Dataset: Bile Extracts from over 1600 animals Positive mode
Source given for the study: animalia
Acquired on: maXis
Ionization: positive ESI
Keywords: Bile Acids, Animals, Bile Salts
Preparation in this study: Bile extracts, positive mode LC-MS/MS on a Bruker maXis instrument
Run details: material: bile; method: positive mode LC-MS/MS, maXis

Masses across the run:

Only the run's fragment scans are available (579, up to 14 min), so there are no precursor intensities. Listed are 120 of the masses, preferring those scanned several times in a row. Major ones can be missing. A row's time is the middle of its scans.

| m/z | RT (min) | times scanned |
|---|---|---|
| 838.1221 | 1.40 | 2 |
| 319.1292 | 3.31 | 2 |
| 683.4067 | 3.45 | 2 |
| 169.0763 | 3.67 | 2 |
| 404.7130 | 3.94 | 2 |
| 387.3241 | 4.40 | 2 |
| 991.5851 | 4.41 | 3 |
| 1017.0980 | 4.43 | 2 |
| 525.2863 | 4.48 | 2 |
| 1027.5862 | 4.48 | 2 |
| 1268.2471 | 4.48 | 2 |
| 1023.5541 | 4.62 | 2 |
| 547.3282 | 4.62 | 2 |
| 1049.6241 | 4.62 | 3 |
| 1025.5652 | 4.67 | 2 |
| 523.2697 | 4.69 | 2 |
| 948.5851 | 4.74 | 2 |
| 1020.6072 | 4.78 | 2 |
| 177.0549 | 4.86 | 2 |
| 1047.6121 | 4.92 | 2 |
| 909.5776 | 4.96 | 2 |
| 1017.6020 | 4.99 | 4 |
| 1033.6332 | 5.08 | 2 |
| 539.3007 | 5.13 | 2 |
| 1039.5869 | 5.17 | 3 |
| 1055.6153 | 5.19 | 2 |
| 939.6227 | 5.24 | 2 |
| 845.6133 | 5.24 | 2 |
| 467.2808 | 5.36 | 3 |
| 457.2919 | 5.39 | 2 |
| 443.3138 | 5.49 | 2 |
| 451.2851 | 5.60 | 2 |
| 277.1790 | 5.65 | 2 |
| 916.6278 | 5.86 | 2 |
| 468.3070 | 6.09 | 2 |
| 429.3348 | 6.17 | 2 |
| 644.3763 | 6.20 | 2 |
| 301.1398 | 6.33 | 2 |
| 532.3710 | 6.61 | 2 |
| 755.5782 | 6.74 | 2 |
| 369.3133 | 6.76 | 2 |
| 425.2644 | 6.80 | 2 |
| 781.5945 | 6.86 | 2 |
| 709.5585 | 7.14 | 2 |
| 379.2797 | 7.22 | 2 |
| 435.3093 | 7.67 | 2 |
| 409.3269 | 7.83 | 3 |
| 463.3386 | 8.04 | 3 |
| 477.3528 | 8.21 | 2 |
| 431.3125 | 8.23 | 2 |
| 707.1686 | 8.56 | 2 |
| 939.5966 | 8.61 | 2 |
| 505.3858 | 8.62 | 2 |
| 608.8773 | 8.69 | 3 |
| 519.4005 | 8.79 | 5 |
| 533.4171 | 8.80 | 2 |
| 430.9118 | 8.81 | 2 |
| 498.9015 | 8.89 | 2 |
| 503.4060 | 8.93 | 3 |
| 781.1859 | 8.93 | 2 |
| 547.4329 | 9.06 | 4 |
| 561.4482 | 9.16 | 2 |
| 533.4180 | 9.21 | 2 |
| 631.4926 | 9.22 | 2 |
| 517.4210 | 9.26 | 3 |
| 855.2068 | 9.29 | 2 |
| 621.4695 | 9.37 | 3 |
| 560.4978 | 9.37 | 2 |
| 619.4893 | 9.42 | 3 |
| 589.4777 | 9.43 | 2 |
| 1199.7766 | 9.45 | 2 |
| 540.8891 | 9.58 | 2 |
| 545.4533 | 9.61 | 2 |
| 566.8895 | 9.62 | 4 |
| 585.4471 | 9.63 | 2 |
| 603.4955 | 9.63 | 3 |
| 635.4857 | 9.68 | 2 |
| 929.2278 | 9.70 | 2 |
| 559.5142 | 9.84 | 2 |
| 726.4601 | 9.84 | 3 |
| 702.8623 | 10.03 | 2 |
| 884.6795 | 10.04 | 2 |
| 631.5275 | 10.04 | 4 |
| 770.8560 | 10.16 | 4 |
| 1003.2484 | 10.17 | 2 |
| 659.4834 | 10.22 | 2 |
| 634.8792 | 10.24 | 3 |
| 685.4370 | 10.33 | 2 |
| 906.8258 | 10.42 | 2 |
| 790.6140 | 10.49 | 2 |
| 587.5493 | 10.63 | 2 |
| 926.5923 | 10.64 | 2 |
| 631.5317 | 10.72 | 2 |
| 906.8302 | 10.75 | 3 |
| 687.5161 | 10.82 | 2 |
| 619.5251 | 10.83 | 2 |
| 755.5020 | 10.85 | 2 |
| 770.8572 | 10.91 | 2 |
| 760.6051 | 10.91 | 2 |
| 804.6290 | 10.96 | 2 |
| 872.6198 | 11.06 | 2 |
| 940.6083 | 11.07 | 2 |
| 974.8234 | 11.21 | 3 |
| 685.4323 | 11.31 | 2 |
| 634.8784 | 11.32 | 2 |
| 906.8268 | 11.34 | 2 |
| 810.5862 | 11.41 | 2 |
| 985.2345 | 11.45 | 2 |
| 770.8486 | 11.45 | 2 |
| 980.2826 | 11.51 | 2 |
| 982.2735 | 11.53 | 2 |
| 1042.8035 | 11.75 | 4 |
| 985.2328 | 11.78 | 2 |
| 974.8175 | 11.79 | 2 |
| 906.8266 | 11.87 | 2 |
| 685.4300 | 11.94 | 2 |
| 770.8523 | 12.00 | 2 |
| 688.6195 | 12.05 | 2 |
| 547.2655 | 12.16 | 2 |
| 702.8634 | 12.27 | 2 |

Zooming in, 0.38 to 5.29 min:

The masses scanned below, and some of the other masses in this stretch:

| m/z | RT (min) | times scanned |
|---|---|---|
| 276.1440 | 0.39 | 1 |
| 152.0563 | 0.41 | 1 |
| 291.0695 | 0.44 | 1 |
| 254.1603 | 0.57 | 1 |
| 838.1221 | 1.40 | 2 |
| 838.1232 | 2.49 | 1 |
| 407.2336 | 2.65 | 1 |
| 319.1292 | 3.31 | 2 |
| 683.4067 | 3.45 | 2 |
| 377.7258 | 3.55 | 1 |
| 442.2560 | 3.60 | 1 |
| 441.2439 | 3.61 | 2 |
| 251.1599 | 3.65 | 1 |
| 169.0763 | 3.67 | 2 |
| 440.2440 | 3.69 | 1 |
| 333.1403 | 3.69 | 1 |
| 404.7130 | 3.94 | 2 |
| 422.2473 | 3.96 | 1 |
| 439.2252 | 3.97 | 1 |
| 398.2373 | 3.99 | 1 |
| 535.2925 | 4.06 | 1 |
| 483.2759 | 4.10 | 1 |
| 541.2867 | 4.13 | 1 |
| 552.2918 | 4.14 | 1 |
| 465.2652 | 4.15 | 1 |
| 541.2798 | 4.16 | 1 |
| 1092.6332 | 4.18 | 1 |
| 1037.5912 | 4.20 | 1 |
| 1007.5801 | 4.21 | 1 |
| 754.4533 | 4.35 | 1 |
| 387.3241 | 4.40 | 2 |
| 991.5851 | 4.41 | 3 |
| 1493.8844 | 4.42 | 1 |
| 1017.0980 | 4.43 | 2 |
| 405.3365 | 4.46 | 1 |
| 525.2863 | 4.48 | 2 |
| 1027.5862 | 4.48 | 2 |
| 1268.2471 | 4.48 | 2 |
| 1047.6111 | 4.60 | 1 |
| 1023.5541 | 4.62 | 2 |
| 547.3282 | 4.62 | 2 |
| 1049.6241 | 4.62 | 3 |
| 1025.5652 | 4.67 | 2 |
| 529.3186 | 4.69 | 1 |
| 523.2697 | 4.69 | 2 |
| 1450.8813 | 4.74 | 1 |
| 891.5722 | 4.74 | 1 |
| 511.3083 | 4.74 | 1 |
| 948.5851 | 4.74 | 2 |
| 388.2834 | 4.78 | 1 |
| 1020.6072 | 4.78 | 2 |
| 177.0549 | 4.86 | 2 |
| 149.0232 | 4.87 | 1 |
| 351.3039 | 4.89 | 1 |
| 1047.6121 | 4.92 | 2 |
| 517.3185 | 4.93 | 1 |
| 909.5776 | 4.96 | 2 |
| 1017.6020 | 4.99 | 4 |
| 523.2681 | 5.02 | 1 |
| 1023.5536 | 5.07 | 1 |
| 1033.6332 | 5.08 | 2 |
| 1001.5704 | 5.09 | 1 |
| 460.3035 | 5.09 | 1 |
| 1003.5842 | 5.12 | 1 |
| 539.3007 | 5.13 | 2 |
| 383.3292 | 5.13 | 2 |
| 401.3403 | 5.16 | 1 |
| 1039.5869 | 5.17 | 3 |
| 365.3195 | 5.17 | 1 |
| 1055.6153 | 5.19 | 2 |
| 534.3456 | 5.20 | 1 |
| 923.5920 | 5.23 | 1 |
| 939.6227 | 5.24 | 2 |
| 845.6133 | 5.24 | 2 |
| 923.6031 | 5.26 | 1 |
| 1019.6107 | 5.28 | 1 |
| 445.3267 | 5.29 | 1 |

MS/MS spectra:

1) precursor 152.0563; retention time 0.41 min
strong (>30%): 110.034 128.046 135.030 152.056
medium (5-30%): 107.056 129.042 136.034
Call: The ion is C5H6N5O+. Confidence 1.00.
Peak assignments:
  110.034: C4H4N3O+ loss of CH2N2
  135.030: C5H3N4O+ loss of NH3
  152.056: C5H6N5O+ precursor

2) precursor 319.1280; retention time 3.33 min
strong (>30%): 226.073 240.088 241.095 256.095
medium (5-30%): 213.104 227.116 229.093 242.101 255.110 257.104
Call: C16H19N2O5+; most likely C16H18N2O5 as [M+H]+. No structure assigned. Confidence 0.90.
Ranked candidates for C16H18N2O5 [M+H]+:
  C=CC1=C(C)C(O)(C=C2NC(=O)C(CCC(=O)O)=C2C)NC1=O: 0.09
  C=CC1=C(C)C(=O)NC1(O)C=C1NC(=O)C(CCC(=O)O)=C1C: 0.08
  C=CC1=C(C)C(=O)NC1=CC1(O)NC(=O)C(CCC(=O)O)=C1C: 0.05
  none of these: 0.78
Peak assignments:
  213.104: C13H13N2O+
  227.116: C14H15N2O+ loss of C2H4O4
  240.088: C11H14NO5+ loss of C5H5N
  242.101: C11H16NO5+ loss of C5H3N
  256.095: C15H14NO3+ loss of CH5NO2

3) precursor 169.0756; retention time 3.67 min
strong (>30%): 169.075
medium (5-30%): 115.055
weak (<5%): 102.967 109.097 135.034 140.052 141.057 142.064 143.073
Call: Tentatively Norharman, c1ccc2c(c1)[nH]c1cnccc12 (C11H8N2, [M+H]+). Confidence 0.57.
Ranked candidates for C11H8N2 [M+H]+:
  Norharman, c1ccc2c(c1)[nH]c1cnccc12: 0.57
  5-Carboline, c1ccc2c(c1)[nH]c1ccncc12: 0.05
  none of these: 0.38
Peak assignments:
  115.055: C9H7+ loss of C2H2N2
  142.064: C10H8N+ loss of HCN
  169.075: C11H9N2+ precursor

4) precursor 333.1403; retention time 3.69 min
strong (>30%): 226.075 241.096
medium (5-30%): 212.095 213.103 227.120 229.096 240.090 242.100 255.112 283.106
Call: C17H21N2O5+; most likely C17H20N2O5 as [M+H]+. No structure assigned. Confidence 0.91.
Peak assignments:
  213.103: C13H13N2O+
  229.096: C13H13N2O2+
  241.096: C14H13N2O2+ loss of C3H8O3
  255.112: C15H15N2O2+ loss of C2H6O3
  283.106: C16H15N2O3+

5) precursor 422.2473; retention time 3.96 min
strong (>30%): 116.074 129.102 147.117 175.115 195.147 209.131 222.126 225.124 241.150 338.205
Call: Fragments with one fitting formula: 147.117 C11H15+.

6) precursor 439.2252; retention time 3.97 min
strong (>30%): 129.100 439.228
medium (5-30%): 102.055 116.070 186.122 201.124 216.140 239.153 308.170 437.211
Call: Fragments with one fitting formula: 116.070 C5H10NO2+, 102.055 C4H8NO2+.

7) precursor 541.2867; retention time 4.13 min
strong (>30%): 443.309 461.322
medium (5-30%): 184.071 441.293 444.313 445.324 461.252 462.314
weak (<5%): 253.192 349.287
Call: Neutral losses: HPO3 to 461.322, H3PO4 to 443.309.

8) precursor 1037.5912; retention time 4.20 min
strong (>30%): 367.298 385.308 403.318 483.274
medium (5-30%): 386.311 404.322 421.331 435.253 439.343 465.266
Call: The ion is C52H93O16S2+. Confidence 0.99.
Peak assignments:
  367.298: C26H39O+
  385.308: C26H41O2+
  403.318: C26H43O3+

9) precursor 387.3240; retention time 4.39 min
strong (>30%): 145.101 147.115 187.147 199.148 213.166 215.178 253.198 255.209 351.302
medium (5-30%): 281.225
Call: The ion is C26H43O2+. Confidence 1.00.
Peak assignments:
  145.101: C11H13+
  147.115: C11H15+
  187.147: C14H19+
  199.148: C15H19+
  215.178: C16H23+
  255.209: C19H27+
  351.302: C26H39+ loss of 2 H2O

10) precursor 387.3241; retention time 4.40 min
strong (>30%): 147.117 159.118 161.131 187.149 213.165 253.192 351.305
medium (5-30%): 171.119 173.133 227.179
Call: C26H43O2+; most likely C26H46O4 as [M+H-2H2O]+. No structure assigned. This scan alone may not settle the call. Confidence 0.81.
Ranked candidates:
  CCC(O)CCC(C)C1CCC2C3C(O)CC4CC(O)CCC4(C)C3CC(O)C12C as [M+H-2H2O]+: 0.13
  CC(CCC(C)(C)O)C1CCC2C3C(O)CC4CC(O)CCC4(C)C3CC(O)C12C as [M+H-2H2O]+: 0.13
  C=C(C)CCC(C)C1CCC2C3C(O)CC4CC(O)CCC4(C)C3CC(O)C12C as [M+H-H2O]+: 0.06
  none of these: 0.68
Peak assignments:
  147.117: C11H15+
  159.118: C12H15+
  161.131: C12H17+
  173.133: C13H17+
  187.149: C14H19+
  213.165: C16H21+
  227.179: C17H23+
  351.305: C26H39+ loss of 2 H2O

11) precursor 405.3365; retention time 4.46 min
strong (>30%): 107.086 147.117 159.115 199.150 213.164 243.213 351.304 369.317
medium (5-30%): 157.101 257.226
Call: Comes out with scan 10, and together they fit one molecule, C26H46O4, as [M+H-2H2O]+ there and [M+H-H2O]+ here. The ion is then C26H45O3+.
Ranked candidates:
  CC(CCCC(C)(C)O)C1CCC2C(=CC=C3CC(O)CC(O)C3)CCCC21C as [M+H]+: 0.05
  C=C(C)CCC(C)C1CCC2C3C(O)CC4CC(O)CCC4(C)C3CC(O)C12C as [M+H]+: 0.04
  CC(CCC(C)(C)O)C1CCC2C3C(O)CC4CC(O)CCC4(C)C3CC(O)C12C as [M+H-H2O]+: 0.03
  none of these: 0.88
Peak assignments:
  107.086: C8H11+
  147.117: C11H15+
  157.101: C12H13+
  159.115: C12H15+
  199.150: C15H19+
  213.164: C16H21+
  257.226: C19H29+
  351.304: C26H39+ loss of 3 H2O
  369.317: C26H41O+ loss of 2 H2O

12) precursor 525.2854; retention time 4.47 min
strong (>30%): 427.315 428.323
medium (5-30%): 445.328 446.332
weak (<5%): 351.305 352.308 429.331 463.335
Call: Level 3: related to the [M+Na]+ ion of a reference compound, CC(CCC(CCO)OS(=O)(=O)O)C1CCC2C3C(O)CC4CC(O)CCC4(C)C3CC(O)C12C, with -O (-15.9949 Da). 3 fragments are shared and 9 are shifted. So [M+Na]+ of C26H46O7S. Likely change: one oxygen fewer (a deoxy form). The scaffold is a hypothesis.
Peak assignments:
  427.315: C26H44NaO3+ loss of H2O4S
  445.328: C26H46NaO4+ loss of SO3

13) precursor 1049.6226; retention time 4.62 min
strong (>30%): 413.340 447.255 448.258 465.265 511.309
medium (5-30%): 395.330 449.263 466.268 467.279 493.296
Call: C54H94N2NaO12S2+; most likely C27H47NO6S as [2M+Na]+. No structure assigned. Confidence 0.81. Class: Steroids and steroid derivatives. Another ion of the same compound would help confirm this.

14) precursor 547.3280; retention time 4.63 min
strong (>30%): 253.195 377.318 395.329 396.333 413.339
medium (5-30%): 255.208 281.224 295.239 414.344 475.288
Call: C28H51O8S+; most likely C28H50O8S as [M+H]+. No structure assigned. Much of the strong signal is not assigned to this ion.

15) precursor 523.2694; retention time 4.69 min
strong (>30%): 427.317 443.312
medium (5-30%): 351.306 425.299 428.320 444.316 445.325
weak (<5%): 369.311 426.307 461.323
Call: Tentative composition C26H44NaO7S+. Confidence 0.65.
Ranked candidates for C26H44O7S [M+Na]+:
  C=CC(CCC(C)C1CCC2C3C(O)CC4CC(O)CCC4(C)C3CC(O)C12C)OS(=O)(=O)O (in silico): 0.14
  none of these: 0.86
Peak assignments:
  369.311: C24H42NaO+
  425.299: C26H42NaO3+ loss of H2O4S
  427.317: C26H44NaO3+ loss of O4S
  443.312: C26H44NaO4+ loss of SO3

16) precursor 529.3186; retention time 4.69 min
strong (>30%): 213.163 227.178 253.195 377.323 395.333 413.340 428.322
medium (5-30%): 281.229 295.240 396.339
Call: The ion is C28H49O7S+. Confidence 0.99.
Peak assignments:
  213.163: C16H21+
  227.178: C17H23+
  253.195: C19H25+
  281.229: C18H33S+
  395.333: C25H47OS+

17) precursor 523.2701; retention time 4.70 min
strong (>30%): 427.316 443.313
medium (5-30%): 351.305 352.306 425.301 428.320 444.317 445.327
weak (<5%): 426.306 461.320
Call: Tentative composition C26H44NaO7S+. Confidence 0.65.
Ranked candidates for C26H44O7S [M+Na]+:
  C=CC(CCC(C)C1CCC2C3C(O)CC4CC(O)CCC4(C)C3CC(O)C12C)OS(=O)(=O)O (in silico): 0.14
  none of these: 0.86
Peak assignments:
  425.301: C26H42NaO3+ loss of H2O4S
  427.316: C26H44NaO3+ loss of O4S
  443.313: C26H44NaO4+ loss of SO3

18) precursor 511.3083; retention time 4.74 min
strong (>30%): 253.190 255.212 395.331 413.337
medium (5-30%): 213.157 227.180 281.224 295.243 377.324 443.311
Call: C28H47O6S+; most likely C28H50O8S as [M+H-2H2O]+. No structure assigned. Confidence 0.76.
Ranked candidates for C28H50O8S [M+H-2H2O]+:
  CC(CCC(C)C(C)(O)COS(=O)(=O)O)C1CCC2C3C(O)CC4CC(O)CCC4(C)C3CC(O)C12C (in silico): 0.11
  none of these: 0.89
Peak assignments:
  227.180: C17H23+
  281.224: C21H29+
  395.331: C25H47OS+
  443.311: C28H43O4+

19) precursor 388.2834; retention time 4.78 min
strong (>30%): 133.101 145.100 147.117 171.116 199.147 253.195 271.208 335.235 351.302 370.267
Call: The ion is C24H38NO3+. Confidence 0.92. Class: Steroids and steroid derivatives.
Peak assignments:
  133.101: C10H13+
  145.100: C11H13+
  147.117: C11H15+
  171.116: C13H15+
  199.147: C15H19+
  253.195: C19H25+
  271.208: C19H27O+
  335.235: C24H31O+ loss of 2 H2O + NH3

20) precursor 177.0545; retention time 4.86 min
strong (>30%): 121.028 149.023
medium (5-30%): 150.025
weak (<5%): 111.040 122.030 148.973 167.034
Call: The ion is C10H9O3+. Confidence 0.99.
Peak assignments:
  121.028: C7H5O2+ loss of C3H4O
  149.023: C8H5O3+ loss of C2H4

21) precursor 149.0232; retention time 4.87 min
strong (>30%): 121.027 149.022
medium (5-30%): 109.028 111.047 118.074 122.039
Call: The ion is C8H5O3+. May be an in-source fragment. Confidence 0.97.
Peak assignments:
  121.027: C7H5O2+ loss of CO
  149.022: C8H5O3+ precursor

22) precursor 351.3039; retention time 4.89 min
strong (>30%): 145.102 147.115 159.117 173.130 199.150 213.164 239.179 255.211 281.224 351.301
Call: The ion is C26H39+. Confidence 0.94.
Peak assignments:
  145.102: C11H13+
  147.115: C11H15+
  159.117: C12H15+
  199.150: C15H19+
  213.164: C16H21+
  239.179: C18H23+
  255.211: C19H27+ loss of C7H12
  281.224: C21H29+ loss of C5H10
  351.301: C26H39+ precursor

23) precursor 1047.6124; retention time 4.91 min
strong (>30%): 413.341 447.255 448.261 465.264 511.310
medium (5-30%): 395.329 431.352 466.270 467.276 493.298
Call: Tentative composition C54H95O15S2+. Another ion of the same compound would help confirm this. Confidence 0.73.
Peak assignments:
  395.329: C28H43O+

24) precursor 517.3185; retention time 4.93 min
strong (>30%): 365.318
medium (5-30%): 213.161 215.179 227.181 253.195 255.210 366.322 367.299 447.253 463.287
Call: C27H49O7S+; most likely C27H48O7S as [M+H]+. No structure assigned. Much of the strong signal is not assigned to this ion.

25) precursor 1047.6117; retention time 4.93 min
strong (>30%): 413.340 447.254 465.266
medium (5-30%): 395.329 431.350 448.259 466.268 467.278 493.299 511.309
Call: Tentative composition C54H95O15S2+. Another ion of the same compound would help confirm this. Confidence 0.68.
Peak assignments:
  395.329: C28H43O+
  413.340: C28H45O2+
  431.350: C28H47O3+

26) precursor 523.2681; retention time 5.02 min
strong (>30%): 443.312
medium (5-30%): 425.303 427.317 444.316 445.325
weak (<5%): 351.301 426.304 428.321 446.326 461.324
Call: Tentative composition C26H44NaO7S+. Confidence 0.65.
Ranked candidates for C26H44O7S [M+Na]+:
  C=CC(CCC(C)C1CCC2C3C(O)CC4CC(O)CCC4(C)C3CC(O)C12C)OS(=O)(=O)O (in silico): 0.14
  none of these: 0.86
Peak assignments:
  425.303: C26H42NaO3+ loss of H2O4S
  427.317: C26H44NaO3+ loss of O4S
  443.312: C26H44NaO4+ loss of SO3

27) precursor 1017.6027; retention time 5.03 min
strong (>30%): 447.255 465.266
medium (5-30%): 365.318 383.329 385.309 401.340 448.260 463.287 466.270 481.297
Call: Tentative composition C52H93N2O13S2+. Another ion of the same compound would help confirm this. Confidence 0.54.

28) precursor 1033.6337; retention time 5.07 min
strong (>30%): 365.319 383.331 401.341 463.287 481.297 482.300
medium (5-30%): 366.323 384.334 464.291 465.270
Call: Tentative composition C54H97O14S2+. Confidence 0.57.
Peak assignments:
  365.319: C27H41+

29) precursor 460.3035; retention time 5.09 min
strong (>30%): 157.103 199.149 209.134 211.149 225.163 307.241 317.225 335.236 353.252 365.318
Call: Tentative composition C27H42NO5+. Confidence 0.52.
Peak assignments:
  199.149: C15H19+
  211.149: C16H19+
  225.163: C17H21+
  307.241: C23H31+
  317.225: C24H29+
  335.236: C24H31O+

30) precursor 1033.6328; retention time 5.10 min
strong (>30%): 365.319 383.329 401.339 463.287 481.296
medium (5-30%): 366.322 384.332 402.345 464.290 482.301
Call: Tentative composition C54H97O14S2+. Confidence 0.57.
Peak assignments:
  365.319: C27H41+
  383.329: C27H43O+
  401.339: C27H45O2+

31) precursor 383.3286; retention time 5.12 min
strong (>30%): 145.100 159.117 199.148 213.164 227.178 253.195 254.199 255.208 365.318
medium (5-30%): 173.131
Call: The ion is C27H43O+. Confidence 1.00.
Peak assignments:
  145.100: C11H13+
  159.117: C12H15+
  173.131: C13H17+
  199.148: C15H19+
  213.164: C16H21+
  227.178: C17H23+
  253.195: C19H25+
  255.208: C19H27+
  365.318: C27H41+ loss of H2O

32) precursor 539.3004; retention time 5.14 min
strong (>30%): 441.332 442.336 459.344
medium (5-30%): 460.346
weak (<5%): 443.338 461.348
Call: C27H48NaO7S+; most likely C27H48O7S as [M+Na]+. No structure assigned. Confidence 0.99. Class: Steroids and steroid derivatives.
Peak assignments:
  441.332: C27H46NaO3+ loss of H2O4S
  459.344: C27H48NaO4+ loss of SO3

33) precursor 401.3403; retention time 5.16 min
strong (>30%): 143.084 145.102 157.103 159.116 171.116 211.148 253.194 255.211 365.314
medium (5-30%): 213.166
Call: The ion is C27H45O2+.

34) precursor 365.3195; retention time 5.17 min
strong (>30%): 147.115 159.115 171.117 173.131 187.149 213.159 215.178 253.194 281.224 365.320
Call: Tentative composition C27H41+. Confidence 0.79.
Peak assignments:
  147.115: C11H15+
  159.115: C12H15+
  171.117: C13H15+
  173.131: C13H17+
  187.149: C14H19+
  215.178: C16H23+
  253.194: C19H25+
  281.224: C21H29+ loss of C6H12
  365.320: C27H41+ precursor

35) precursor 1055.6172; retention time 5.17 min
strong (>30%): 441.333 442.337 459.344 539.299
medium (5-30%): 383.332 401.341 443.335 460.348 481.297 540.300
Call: Appears at about the same time as scan 32, and together they fit one molecule, C27H48O7S, as [M+Na]+ there and [2M+Na]+ here. So this ion is probably C54H96NaO14S2+.

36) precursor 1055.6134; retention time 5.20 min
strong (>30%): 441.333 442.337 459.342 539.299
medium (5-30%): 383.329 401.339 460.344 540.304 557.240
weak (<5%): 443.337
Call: Appears at about the same time as scan 32, and the two masses fit one molecule, C27H48O7S, as [M+Na]+ there and [2M+Na]+ here. The ion is then C54H96NaO14S2+.

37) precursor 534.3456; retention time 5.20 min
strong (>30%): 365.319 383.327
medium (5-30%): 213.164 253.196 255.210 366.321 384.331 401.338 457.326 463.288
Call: Comes out with scan 32, and together they fit one molecule, C27H48O7S, as [M+Na]+ there and [M+NH4]+ here. So this ion is probably C27H52NO7S+.

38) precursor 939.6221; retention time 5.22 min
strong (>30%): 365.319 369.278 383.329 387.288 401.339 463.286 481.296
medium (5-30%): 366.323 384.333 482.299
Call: Tentative composition C52H88N2NaO11+. Another ion of the same compound would help confirm this. Confidence 0.73.

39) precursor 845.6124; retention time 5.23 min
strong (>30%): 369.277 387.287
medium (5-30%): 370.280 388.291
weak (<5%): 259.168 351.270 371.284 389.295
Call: The ion is C50H85O10+. Confidence 0.99.
Peak assignments:
  369.277: C25H37O2+
  387.287: C25H39O3+

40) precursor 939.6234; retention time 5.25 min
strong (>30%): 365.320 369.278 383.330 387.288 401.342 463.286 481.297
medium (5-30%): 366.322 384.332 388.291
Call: Tentative composition C52H88N2NaO11+. Another ion of the same compound would help confirm this. Confidence 0.72.

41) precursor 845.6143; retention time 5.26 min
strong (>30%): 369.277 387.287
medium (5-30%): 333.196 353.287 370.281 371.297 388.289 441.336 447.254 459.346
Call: Tentative composition C50H85O10+. Confidence 0.79.
Peak assignments:
  353.287: C25H37O+
  369.277: C25H37O2+
  371.297: C25H39O2+
  387.287: C25H39O3+
  441.336: C29H45O3+
  459.346: C29H47O4+

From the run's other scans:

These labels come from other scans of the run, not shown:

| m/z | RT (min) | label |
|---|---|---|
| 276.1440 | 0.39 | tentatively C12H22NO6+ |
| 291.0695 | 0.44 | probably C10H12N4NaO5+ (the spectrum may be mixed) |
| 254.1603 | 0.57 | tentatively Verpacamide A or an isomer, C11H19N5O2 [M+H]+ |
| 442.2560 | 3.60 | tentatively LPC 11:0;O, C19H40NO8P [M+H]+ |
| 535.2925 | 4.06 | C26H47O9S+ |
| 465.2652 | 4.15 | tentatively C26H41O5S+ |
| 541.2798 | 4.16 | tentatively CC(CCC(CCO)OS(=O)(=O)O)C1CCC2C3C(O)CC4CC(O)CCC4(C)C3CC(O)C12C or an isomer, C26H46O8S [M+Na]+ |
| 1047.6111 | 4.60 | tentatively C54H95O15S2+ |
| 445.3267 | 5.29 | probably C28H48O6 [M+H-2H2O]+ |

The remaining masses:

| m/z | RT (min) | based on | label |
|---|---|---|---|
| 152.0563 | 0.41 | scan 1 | C5H6N5O+ |
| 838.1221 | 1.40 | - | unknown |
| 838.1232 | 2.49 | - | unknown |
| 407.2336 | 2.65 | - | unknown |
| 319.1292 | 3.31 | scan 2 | probably C16H18N2O5 [M+H]+ |
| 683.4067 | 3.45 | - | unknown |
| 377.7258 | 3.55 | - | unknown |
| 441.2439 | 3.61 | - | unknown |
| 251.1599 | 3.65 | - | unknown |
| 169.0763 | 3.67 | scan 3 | tentatively Norharman, C11H8N2 [M+H]+ |
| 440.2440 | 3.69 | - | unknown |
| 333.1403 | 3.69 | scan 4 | probably C17H20N2O5 [M+H]+ |
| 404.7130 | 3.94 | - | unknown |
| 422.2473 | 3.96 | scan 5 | unknown |
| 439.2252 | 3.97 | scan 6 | unknown |
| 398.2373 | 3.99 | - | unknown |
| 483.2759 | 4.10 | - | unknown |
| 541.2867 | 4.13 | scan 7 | unknown |
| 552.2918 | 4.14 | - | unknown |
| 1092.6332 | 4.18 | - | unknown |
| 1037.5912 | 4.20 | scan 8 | C52H93O16S2+ |
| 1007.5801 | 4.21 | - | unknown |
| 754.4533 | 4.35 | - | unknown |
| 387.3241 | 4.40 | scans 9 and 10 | probably C26H46O4 [M+H-2H2O]+ |
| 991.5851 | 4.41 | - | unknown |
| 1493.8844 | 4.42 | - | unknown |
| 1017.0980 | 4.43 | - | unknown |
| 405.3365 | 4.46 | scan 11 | tentatively C26H45O3+ |
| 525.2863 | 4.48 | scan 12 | probably C26H46O7S [M+Na]+ |
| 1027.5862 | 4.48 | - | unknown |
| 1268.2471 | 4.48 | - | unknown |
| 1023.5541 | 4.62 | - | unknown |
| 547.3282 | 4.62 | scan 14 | probably C28H50O8S [M+H]+ (the spectrum may be mixed) |
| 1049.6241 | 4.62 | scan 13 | probably C27H47NO6S [2M+Na]+ |
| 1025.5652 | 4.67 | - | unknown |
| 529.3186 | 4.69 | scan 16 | C28H49O7S+ |
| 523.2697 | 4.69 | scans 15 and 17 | tentatively C26H44NaO7S+ |
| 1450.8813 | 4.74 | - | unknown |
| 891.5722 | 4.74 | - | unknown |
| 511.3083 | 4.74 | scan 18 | probably C28H50O8S [M+H-2H2O]+ |
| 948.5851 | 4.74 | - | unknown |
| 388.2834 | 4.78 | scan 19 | C24H38NO3+ |
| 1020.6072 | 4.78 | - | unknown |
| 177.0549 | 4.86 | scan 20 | C10H9O3+ |
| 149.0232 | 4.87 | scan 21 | C8H5O3+ |
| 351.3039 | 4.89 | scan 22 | C26H39+ |
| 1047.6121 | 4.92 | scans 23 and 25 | tentatively C54H95O15S2+ |
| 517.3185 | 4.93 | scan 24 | probably C27H48O7S [M+H]+ (the spectrum may be mixed) |
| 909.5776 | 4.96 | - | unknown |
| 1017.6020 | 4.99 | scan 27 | tentatively C52H93N2O13S2+ |
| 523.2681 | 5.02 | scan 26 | tentatively C26H44NaO7S+ |
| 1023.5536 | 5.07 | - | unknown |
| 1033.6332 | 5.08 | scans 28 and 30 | tentatively C54H97O14S2+ |
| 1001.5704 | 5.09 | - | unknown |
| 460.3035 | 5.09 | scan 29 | tentatively C27H42NO5+ |
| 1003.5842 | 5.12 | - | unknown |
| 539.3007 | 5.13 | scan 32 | probably C27H48O7S [M+Na]+ |
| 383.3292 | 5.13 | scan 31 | C27H43O+ |
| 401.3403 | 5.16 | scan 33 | probably C27H45O2+ |
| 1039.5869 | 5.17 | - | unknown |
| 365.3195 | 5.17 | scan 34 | tentatively C27H41+ |
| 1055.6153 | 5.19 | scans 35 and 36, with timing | probably [2M+Na]+ of the molecule that gives 539.3007 (C27H48O7S) |
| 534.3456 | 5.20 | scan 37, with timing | probably [M+NH4]+ of the molecule that gives 539.3007 (C27H48O7S) |
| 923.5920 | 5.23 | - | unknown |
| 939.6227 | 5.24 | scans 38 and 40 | tentatively C52H88N2NaO11+ |
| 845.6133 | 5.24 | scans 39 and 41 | C50H85O10+ |
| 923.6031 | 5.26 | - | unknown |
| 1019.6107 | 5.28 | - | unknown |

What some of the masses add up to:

- At 5.13 min, 3 masses probably come from one molecule, C27H48O7S: 539.3007 [M+Na]+, 534.3456 [M+NH4]+ and 1055.6153 [2M+Na]+.